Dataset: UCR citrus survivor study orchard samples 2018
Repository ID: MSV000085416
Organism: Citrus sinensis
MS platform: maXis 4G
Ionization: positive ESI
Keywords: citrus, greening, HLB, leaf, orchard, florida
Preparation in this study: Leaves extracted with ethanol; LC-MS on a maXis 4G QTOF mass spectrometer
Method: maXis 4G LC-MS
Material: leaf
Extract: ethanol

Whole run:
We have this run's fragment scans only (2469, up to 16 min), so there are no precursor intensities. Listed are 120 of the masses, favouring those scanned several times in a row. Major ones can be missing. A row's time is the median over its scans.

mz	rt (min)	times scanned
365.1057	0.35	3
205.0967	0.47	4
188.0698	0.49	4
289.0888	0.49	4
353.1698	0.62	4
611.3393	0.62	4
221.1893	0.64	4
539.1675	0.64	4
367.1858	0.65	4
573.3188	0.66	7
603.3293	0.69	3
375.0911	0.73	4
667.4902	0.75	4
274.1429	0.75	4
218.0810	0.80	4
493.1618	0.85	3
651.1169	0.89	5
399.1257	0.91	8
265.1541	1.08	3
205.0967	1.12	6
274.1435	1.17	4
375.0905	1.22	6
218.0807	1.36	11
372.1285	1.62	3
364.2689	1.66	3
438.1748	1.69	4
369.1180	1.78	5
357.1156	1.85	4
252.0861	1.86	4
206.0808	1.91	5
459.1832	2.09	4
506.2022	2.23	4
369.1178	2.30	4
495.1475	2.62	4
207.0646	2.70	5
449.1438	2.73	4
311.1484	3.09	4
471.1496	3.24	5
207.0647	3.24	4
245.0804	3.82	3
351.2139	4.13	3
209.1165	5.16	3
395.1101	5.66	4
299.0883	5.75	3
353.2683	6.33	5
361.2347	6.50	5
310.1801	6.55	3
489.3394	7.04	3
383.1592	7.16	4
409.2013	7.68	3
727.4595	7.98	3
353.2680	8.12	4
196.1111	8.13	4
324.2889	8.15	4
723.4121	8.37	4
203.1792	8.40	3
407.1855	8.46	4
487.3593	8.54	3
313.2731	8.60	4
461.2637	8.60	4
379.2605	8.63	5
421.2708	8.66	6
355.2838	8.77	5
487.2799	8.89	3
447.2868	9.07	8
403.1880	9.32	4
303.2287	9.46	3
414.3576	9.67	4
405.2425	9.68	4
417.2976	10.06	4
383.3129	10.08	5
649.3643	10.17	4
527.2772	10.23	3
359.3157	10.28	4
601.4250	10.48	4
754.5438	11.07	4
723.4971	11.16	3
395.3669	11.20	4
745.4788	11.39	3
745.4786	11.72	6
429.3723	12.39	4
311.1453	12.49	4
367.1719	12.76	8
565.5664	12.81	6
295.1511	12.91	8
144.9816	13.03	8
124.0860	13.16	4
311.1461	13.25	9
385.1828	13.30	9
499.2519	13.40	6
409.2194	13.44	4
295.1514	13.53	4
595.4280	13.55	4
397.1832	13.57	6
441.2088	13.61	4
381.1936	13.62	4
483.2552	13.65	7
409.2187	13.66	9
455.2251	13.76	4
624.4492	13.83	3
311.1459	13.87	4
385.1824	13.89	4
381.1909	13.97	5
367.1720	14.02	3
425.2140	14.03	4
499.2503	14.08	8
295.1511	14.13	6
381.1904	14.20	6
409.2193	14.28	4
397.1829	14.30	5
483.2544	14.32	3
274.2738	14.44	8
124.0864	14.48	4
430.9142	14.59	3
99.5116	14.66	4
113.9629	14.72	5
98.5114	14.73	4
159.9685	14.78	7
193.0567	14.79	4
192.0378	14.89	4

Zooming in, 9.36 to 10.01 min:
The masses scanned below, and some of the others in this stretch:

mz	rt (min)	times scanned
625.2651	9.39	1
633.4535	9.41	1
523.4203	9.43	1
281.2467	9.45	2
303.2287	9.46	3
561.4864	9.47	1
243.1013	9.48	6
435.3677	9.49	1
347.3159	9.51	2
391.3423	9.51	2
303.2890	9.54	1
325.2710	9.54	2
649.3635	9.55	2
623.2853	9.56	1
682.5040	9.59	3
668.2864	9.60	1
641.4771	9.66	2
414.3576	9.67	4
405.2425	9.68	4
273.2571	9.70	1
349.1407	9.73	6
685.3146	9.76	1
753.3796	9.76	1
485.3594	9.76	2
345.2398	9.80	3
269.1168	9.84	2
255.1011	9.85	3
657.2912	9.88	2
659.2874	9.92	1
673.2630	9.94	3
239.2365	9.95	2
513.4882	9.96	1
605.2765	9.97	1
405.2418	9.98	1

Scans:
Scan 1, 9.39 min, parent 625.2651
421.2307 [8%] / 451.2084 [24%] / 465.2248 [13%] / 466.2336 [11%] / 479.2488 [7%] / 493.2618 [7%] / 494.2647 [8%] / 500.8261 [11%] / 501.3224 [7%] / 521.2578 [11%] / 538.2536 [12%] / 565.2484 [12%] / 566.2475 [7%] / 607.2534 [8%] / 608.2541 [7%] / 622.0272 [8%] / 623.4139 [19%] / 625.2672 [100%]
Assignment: Ion formula probably C35H37N4O7+. (p = 0.59).
Peak formulas, by exact mass:
493.2618 C33H35NO3+•
494.2647 C33H36NO3+
607.2534 C35H35N4O6+
625.2672 C35H37N4O7+ precursor

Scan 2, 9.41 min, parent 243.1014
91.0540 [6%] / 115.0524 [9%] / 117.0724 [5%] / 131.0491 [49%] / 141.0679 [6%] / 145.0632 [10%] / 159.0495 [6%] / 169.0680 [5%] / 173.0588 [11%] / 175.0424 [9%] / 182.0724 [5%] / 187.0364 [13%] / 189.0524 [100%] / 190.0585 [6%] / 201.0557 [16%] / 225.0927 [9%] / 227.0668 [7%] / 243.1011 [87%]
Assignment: Composition C15H15O3+; not identified further. A better scan would help confirm this. (p = 0.98).
Peak formulas, by exact mass:
91.0540 C7H7+
131.0491 C9H7O+
145.0632 C10H9O+
173.0588 C11H9O2+
189.0524 C11H9O3+
243.1011 C15H15O3+ precursor
Candidates, with the chance of each:
Meranzin, COc1ccc2ccc(=O)oc2c1CC(O)C(C)(C)O as [M+H-2H2O]+: 0.09
Micromarin F, COc1ccc2ccc(=O)oc2c1CC=C(C)CO as [M+H-H2O]+: 0.08
Auraptenol, C=C(C)C(O)Cc1c(OC)ccc2ccc(=O)oc12 as [M+H-H2O]+: 0.06
8-(2,3-dihydroxypentyl)-7-methoxychromen-2-one, CCC(O)C(O)Cc1c(OC)ccc2ccc(=O)oc12 as [M+H-2H2O]+: 0.04
not listed: 0.73

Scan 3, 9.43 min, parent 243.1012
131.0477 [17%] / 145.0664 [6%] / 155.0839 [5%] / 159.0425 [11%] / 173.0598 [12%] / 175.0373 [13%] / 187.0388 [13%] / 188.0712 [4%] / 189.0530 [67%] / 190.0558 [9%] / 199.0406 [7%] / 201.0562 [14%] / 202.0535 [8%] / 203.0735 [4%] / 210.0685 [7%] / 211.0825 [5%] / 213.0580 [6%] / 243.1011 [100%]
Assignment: Composition C15H15O3+; not identified further. A better scan would help confirm this. (p = 0.98).
Peak formulas, by exact mass:
131.0477 C9H7O+
155.0839 C12H11+
159.0425 C10H7O2+
173.0598 C11H9O2+
175.0373 C10H7O3+
187.0388 C11H7O3+
189.0530 C11H9O3+
243.1011 C15H15O3+ precursor
Candidates, with the chance of each:
Meranzin, COc1ccc2ccc(=O)oc2c1CC(O)C(C)(C)O as [M+H-2H2O]+: 0.09
Micromarin F, COc1ccc2ccc(=O)oc2c1CC=C(C)CO as [M+H-H2O]+: 0.08
Auraptenol, C=C(C)C(O)Cc1c(OC)ccc2ccc(=O)oc12 as [M+H-H2O]+: 0.06
8-(2,3-dihydroxypentyl)-7-methoxychromen-2-one, CCC(O)C(O)Cc1c(OC)ccc2ccc(=O)oc12 as [M+H-2H2O]+: 0.04
not listed: 0.73

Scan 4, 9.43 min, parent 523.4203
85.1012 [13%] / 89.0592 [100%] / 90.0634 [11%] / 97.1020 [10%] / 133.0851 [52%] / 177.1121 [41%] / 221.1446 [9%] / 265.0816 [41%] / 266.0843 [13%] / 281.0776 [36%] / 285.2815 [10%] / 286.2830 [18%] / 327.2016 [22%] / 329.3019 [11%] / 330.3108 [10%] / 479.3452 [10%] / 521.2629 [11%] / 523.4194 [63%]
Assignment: Ion C28H59O8+, likely [M+H]+ of C28H58O8; structure open. (p = 0.78). Class: Organooxygen compounds.
Peak formulas, by exact mass:
85.1012 C6H13+
327.2016 C14H31O8+
329.3019 C20H41O3+
523.4194 C28H59O8+ precursor
Candidates for C28H58O8 [M+H]+, with the chance of each:
CCCCCCCCCCCCCCOCCOCCOCCOCCOCCOCCOCCO: 0.35
CC(C)(C)OCCCCCCCCCCCCOCCOCCOCCOCCOCCOCCO: 0.03
not listed: 0.62

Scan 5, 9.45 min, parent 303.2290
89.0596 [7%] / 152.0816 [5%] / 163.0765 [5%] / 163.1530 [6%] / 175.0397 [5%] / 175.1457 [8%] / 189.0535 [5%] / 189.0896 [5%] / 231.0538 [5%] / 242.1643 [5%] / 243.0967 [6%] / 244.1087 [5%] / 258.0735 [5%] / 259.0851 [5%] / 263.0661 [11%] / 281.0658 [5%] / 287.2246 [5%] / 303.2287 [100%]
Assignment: Composition C18H32NaO2+; not identified further. Another ion of the same compound would help confirm this.

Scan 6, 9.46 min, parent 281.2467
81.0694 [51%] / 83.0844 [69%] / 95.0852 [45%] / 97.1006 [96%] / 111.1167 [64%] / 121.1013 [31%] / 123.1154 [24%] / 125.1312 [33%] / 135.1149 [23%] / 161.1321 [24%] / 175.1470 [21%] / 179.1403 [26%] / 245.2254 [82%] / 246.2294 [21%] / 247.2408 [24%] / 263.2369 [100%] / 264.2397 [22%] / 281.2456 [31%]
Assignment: Ion C18H33O2+, likely [M+H]+ of C18H32O2; structure open. (p = 0.83). Class: Fatty Acyls.
Peak formulas, by exact mass:
81.0694 C6H9+
83.0844 C6H11+
95.0852 C7H11+
97.1006 C7H13+
111.1167 C8H15+
121.1013 C9H13+
123.1154 C9H15+
125.1312 C9H17+
245.2254 C18H29+
263.2369 C18H31O+
281.2456 C18H33O2+ precursor

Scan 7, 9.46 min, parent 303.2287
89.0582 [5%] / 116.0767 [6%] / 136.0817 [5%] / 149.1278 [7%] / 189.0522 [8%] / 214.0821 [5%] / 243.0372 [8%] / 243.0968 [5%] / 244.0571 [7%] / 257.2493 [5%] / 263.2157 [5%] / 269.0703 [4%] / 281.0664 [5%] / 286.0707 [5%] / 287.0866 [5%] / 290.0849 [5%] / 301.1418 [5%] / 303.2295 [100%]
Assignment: Elutes with scan 6, and together they fit one molecule, C18H32O2, as [M+H]+ there and [M+Na]+ here. The ion is then C18H32NaO2+.

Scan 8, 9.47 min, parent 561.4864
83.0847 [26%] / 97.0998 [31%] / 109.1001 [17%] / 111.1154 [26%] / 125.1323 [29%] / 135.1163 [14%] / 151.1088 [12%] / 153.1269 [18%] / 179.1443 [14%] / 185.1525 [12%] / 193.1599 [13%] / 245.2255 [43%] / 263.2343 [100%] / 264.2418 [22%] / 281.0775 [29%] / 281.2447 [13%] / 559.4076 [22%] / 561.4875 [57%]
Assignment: Comes out with scan 6, and the two masses fit one molecule, C18H32O2, as [M+H]+ there and [2M+H]+ here. That would make the ion C36H65O4+.
Peak formulas, by exact mass:
83.0847 C6H11+
97.0998 C7H13+
109.1001 C8H13+
111.1154 C8H15+
125.1323 C9H17+
135.1163 C10H15+
153.1269 C10H17O+
185.1525 C11H21O2+
245.2255 C18H29+
263.2343 C18H31O+
281.2447 C18H33O2+
561.4875 C36H65O4+ precursor

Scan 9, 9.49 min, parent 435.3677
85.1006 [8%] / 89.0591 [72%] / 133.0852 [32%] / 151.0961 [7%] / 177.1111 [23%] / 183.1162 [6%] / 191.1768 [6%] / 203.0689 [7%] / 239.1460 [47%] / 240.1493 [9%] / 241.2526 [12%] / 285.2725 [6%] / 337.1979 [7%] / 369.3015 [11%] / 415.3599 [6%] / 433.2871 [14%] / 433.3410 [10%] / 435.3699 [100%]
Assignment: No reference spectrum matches. Tentative formulas, best first: C24H51O6+, score 0.47. Low-mass fragments fit 89.0591 C4H9O2+, 85.1006 C6H13+. Often a marker: 89.0591 (polyethylene glycol unit); isomers are possible.

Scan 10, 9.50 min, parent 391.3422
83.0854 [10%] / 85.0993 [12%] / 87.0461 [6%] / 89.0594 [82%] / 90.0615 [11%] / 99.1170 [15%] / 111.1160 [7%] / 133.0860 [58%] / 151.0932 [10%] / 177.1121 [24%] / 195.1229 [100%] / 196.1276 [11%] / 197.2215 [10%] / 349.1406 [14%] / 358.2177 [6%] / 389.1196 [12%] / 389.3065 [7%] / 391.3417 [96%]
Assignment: Ion C22H47O5+, likely [M+H]+ of C22H46O5; structure open. (p = 0.94). Class: Organooxygen compounds.
Peak formulas, by exact mass:
83.0854 C6H11+
99.1170 C7H15+
111.1160 C8H15+
195.1229 C8H19O5+
391.3417 C22H47O5+ precursor
Candidates for C22H46O5 [M+H]+, with the chance of each:
2-[2-[2-(2-tetradecoxyethoxy)ethoxy]ethoxy]ethanol, CCCCCCCCCCCCCCOCCOCCOCCOCCO: 0.48
not listed: 0.52

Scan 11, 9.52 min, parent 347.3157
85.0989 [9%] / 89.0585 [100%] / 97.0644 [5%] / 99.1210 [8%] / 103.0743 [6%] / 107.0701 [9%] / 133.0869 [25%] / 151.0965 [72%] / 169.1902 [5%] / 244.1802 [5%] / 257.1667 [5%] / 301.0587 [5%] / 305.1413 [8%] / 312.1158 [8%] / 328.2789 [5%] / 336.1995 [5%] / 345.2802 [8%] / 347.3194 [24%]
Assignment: Ion C20H43O4+, likely [M+H]+ of C20H42O4; structure open. (p = 0.94). Class: Organooxygen compounds.
Peak formulas, by exact mass:
97.0644 C6H9O+
103.0743 C5H11O2+
107.0701 C4H11O3+
151.0965 C6H15O4+
Candidates for C20H42O4 [M+H]+, with the chance of each:
2-[2-(2-tetradecoxyethoxy)ethoxy]ethanol, CCCCCCCCCCCCCCOCCOCCOCCO: 0.43
not listed: 0.57

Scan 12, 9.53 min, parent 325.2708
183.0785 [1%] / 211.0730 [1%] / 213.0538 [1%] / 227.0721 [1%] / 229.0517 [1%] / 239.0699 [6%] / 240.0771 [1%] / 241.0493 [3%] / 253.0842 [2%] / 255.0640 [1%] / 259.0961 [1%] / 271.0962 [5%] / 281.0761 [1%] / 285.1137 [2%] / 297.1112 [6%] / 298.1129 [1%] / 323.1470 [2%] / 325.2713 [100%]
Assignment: Ion formula probably C18H38NaO3+. Another ion of the same compound would help confirm this.

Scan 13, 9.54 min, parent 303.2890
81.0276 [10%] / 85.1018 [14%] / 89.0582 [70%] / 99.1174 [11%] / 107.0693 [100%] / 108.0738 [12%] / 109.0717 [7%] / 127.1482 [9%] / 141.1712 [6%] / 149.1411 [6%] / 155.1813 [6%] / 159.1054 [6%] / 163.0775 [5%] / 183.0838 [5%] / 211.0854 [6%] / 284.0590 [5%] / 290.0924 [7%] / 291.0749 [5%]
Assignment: Ion formula probably C18H39O3+. A better scan would help confirm this. (p = 0.85).
Peak formulas, by exact mass:
85.1018 C6H13+
99.1174 C7H15+
107.0693 C4H11O3+
127.1482 C9H19+
Candidates for C18H38O3 [M+H]+, with the chance of each:
2-(2-tetradecoxyethoxy)ethanol, CCCCCCCCCCCCCCOCCOCCO: 0.11
2-methoxy-3-tetradecoxypropan-1-ol, CCCCCCCCCCCCCCOCC(CO)OC: 0.06
2-(2-tetradecan-4-yloxyethoxy)ethanol, CCCCCCCCCCC(CCC)OCCOCCO: 0.04
2-(2-tetradecan-7-yloxyethoxy)ethanol, CCCCCCCC(CCCCCC)OCCOCCO: 0.03
not listed: 0.76

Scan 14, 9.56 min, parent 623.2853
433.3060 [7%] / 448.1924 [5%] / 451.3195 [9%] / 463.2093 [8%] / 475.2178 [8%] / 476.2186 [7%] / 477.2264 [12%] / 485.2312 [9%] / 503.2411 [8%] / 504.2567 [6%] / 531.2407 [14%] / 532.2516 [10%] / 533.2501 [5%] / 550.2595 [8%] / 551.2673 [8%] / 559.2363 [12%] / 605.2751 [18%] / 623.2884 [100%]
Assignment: Ion formula probably C36H39N4O6+. (p = 0.70). Class: Tetrapyrroles and derivatives.
Peak formulas, by exact mass:
448.1924 C33H24N2+•
477.2264 C30H29N4O2+
504.2567 C30H36N2O5+•
531.2407 C35H33NO4+•
532.2516 C31H36N2O6+•
533.2501 C33H33N4O3+
550.2595 C35H36NO5+
551.2673 C35H37NO5+•
605.2751 C36H37N4O5+
623.2884 C36H39N4O6+ precursor

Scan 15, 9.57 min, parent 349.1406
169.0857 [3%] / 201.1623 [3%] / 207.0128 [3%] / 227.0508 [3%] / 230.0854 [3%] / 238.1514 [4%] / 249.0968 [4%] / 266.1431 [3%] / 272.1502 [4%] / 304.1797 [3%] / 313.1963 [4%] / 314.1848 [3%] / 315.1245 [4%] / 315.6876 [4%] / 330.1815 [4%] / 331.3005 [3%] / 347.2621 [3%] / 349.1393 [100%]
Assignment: Ion formula probably C20H22NaO4+. A better scan would help confirm this.

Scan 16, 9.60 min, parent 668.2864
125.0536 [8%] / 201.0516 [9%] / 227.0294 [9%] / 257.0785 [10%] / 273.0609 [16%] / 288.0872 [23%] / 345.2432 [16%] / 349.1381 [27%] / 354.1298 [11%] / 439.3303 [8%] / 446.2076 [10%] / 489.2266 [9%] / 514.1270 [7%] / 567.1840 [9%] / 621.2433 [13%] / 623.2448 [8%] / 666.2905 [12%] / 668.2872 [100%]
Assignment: Ion C39H42NO9+, likely [M+H]+ of C39H41NO9; structure open. (p = 0.86). Class: Quinolines and derivatives. A better scan would help confirm this.
Peak formulas, by exact mass:
257.0785 C15H13O4+
273.0609 C11H13O8+
288.0872 C15H14NO5+
446.2076 C31H28NO2+
489.2266 C30H33O6+
514.1270 C29H22O9+•
567.1840 C33H29NO8+•
621.2433 C38H37O8+
623.2448 C37H37NO8+•
668.2872 C39H42NO9+ precursor
Candidates for C39H41NO9 [M+H]+, with the chance of each:
C=CC(C)(C)c1cc2c(O)c3c(c(C(C)(C)C=C)c2oc1=O)OC(C)(C)CC3c1c(OC)cc(O)c2c(=O)c3ccc(O)c(OC)c3[nH]c12: 0.21
not listed: 0.79

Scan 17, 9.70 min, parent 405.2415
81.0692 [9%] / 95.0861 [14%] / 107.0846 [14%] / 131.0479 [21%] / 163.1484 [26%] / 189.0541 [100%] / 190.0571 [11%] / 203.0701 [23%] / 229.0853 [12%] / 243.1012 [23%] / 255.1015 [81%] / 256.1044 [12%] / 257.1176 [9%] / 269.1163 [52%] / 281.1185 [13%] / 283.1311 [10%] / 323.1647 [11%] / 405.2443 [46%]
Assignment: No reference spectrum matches. Tentative formulas, best first: C27H33O3+, score 0.72; C19H37N2O5S+, score 0.25. If C27H33O3+: peaks explained: 323.1647 C21H23O3+, 283.1311 C18H19O3+, 269.1163 C17H17O3+, 257.1176 C16H17O3+, 255.1015 C16H15O3+, 243.1012 C15H15O3+, 229.0853 C14H13O3+, 203.0701 C12H11O3+, 189.0541 C11H9O3+, 163.1484 C12H19+, 131.0479 C9H7O+, 107.0846 C8H11+, 95.0861 C7H11+, 81.0692 C6H9+.

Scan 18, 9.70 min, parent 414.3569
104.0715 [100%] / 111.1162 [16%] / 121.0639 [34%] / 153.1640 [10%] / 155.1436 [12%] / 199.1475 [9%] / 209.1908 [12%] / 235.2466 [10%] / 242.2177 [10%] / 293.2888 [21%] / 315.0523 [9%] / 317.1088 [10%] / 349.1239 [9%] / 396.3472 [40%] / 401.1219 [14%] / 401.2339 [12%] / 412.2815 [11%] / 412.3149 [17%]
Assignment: Composition C24H48NO4+; not identified further.

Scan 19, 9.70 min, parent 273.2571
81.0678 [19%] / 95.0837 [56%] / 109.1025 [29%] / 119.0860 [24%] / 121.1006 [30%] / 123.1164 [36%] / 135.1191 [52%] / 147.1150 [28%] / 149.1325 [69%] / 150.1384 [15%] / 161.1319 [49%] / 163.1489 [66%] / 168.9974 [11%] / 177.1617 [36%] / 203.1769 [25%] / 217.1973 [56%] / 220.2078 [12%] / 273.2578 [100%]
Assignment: Composition C20H33+; not identified further. A better scan would help confirm this.

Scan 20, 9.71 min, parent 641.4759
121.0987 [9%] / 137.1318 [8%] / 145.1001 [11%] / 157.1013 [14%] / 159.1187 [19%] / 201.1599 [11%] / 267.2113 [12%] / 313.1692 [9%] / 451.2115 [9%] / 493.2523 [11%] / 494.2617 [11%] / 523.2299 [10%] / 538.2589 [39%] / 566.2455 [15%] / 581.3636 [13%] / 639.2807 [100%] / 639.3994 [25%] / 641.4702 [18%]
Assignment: Ion formula probably C40H65O6+. Some main peaks are unassigned, so the spectrum may be mixed.

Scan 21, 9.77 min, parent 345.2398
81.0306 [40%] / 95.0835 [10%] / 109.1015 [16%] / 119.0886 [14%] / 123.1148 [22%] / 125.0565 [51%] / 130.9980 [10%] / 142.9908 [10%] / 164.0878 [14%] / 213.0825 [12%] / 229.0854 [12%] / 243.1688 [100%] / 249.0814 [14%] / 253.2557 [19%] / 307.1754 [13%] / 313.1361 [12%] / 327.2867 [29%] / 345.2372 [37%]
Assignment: Ion formula probably C20H34NaO3+. Some main peaks are unassigned, so the spectrum may be mixed.

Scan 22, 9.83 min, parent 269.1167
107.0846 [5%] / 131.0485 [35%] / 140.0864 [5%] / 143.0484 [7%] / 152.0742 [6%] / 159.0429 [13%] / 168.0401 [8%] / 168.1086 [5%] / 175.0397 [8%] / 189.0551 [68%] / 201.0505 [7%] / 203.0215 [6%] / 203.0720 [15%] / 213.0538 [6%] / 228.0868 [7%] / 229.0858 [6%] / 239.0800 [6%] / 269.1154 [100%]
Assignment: Ion C17H17O3+, likely [M+H]+ of C17H16O3; structure open.

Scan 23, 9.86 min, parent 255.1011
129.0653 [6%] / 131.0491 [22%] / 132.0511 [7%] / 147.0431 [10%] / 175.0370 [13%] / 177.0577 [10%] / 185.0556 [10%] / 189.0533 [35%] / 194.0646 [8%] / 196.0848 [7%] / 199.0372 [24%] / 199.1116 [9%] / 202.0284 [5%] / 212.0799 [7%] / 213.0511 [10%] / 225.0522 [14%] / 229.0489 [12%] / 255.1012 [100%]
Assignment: Tentatively 3-(alpha,alpha-dimethylallyl)psoralen, C=CC(C)(C)c1cc2cc3ccoc3cc2oc1=O (C16H14O3, [M+H]+).

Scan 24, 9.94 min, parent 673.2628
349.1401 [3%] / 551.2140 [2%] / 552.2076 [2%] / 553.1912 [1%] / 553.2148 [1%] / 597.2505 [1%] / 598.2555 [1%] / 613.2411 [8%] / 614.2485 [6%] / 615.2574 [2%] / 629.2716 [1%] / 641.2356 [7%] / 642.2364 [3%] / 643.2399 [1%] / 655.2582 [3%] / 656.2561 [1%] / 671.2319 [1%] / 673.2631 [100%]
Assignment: Ion formula probably C36H42NaO11+. A better scan would help confirm this. (p = 0.77).
Peak formulas, by exact mass:
553.2148 C32H34NaO7+
629.2716 C35H42NaO9+
641.2356 C35H38NaO10+
656.2561 C36H41NaO10+•
673.2631 C36H42NaO11+ precursor

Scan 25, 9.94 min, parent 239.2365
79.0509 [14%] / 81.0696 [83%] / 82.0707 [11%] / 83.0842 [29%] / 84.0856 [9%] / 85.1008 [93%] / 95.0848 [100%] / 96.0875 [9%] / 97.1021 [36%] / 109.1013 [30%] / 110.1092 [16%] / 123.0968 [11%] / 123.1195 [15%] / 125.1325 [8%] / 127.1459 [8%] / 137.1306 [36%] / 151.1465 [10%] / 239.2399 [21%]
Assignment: Composition C16H31O+; not identified further. (p = 1.00). Class: Fatty Acyls.
Peak formulas, by exact mass:
81.0696 C6H9+
83.0842 C6H11+
85.1008 C6H13+
95.0848 C7H11+
109.1013 C8H13+
125.1325 C9H17+
137.1306 C10H17+
151.1465 C11H19+

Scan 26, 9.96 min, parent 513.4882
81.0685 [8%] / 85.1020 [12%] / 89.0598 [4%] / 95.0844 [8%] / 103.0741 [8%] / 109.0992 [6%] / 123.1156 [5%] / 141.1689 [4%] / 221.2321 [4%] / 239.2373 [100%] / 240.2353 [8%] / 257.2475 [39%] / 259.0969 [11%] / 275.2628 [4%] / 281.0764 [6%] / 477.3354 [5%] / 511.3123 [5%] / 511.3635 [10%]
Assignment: Ion formula probably C32H65O4+. (p = 0.83).
Peak formulas, by exact mass:
81.0685 C6H9+
95.0844 C7H11+
103.0741 C5H11O2+
123.1156 C9H15+
239.2373 C16H31O+
257.2475 C16H33O2+

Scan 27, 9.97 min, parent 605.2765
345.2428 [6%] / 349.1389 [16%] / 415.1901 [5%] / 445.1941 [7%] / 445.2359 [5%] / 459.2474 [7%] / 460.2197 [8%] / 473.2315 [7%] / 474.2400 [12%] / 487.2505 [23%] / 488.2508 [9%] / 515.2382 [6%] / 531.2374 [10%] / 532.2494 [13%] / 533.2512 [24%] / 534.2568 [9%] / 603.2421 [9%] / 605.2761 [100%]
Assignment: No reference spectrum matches. No formula scored well. Losses from the precursor: C5H8O4 to 473.2315.

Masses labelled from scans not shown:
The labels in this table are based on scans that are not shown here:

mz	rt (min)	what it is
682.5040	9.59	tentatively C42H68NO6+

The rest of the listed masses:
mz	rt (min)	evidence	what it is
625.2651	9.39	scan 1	tentatively C35H37N4O7+
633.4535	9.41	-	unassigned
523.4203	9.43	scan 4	probably C28H58O8 [M+H]+
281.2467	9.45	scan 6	probably C18H32O2 [M+H]+
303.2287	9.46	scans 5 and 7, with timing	probably [M+Na]+ of the molecule that gives 281.2467 (C18H32O2)
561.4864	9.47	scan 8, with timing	probably [2M+H]+ of the molecule that gives 281.2467 (C18H32O2)
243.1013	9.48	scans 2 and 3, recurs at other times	probably C15H15O3+ (perhaps background, or a peak's tail)
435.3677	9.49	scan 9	unassigned
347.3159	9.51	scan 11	probably C20H42O4 [M+H]+
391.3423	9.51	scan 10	probably C22H46O5 [M+H]+
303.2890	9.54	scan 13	tentatively C18H39O3+
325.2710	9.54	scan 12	tentatively C18H38NaO3+
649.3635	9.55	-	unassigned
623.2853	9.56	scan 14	tentatively C36H39N4O6+
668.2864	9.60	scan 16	probably C39H41NO9 [M+H]+
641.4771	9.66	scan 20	tentatively C40H65O6+ (the spectrum may be mixed)
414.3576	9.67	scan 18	probably C24H48NO4+
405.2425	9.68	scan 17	unassigned
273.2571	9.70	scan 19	probably C20H33+
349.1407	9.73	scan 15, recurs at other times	tentatively C20H22NaO4+ (perhaps background, or a peak's tail)
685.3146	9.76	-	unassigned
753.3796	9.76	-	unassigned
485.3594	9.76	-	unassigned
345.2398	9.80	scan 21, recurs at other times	tentatively C20H34NaO3+ (the spectrum may be mixed) (perhaps background, or a peak's tail)
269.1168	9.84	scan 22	probably C17H16O3 [M+H]+
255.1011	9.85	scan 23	tentatively 3-(alpha,alpha-dimethylallyl)psoralen, C16H14O3 [M+H]+
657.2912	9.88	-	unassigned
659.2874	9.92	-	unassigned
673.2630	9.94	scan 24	tentatively C36H42NaO11+
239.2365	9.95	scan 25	C16H31O+
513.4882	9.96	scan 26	tentatively C32H65O4+
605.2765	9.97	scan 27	unassigned
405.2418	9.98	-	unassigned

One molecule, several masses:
- At 9.45 min, 3 masses probably come from one molecule, C18H32O2: 281.2467 [M+H]+, 303.2287 [M+Na]+ and 561.4864 [2M+H]+.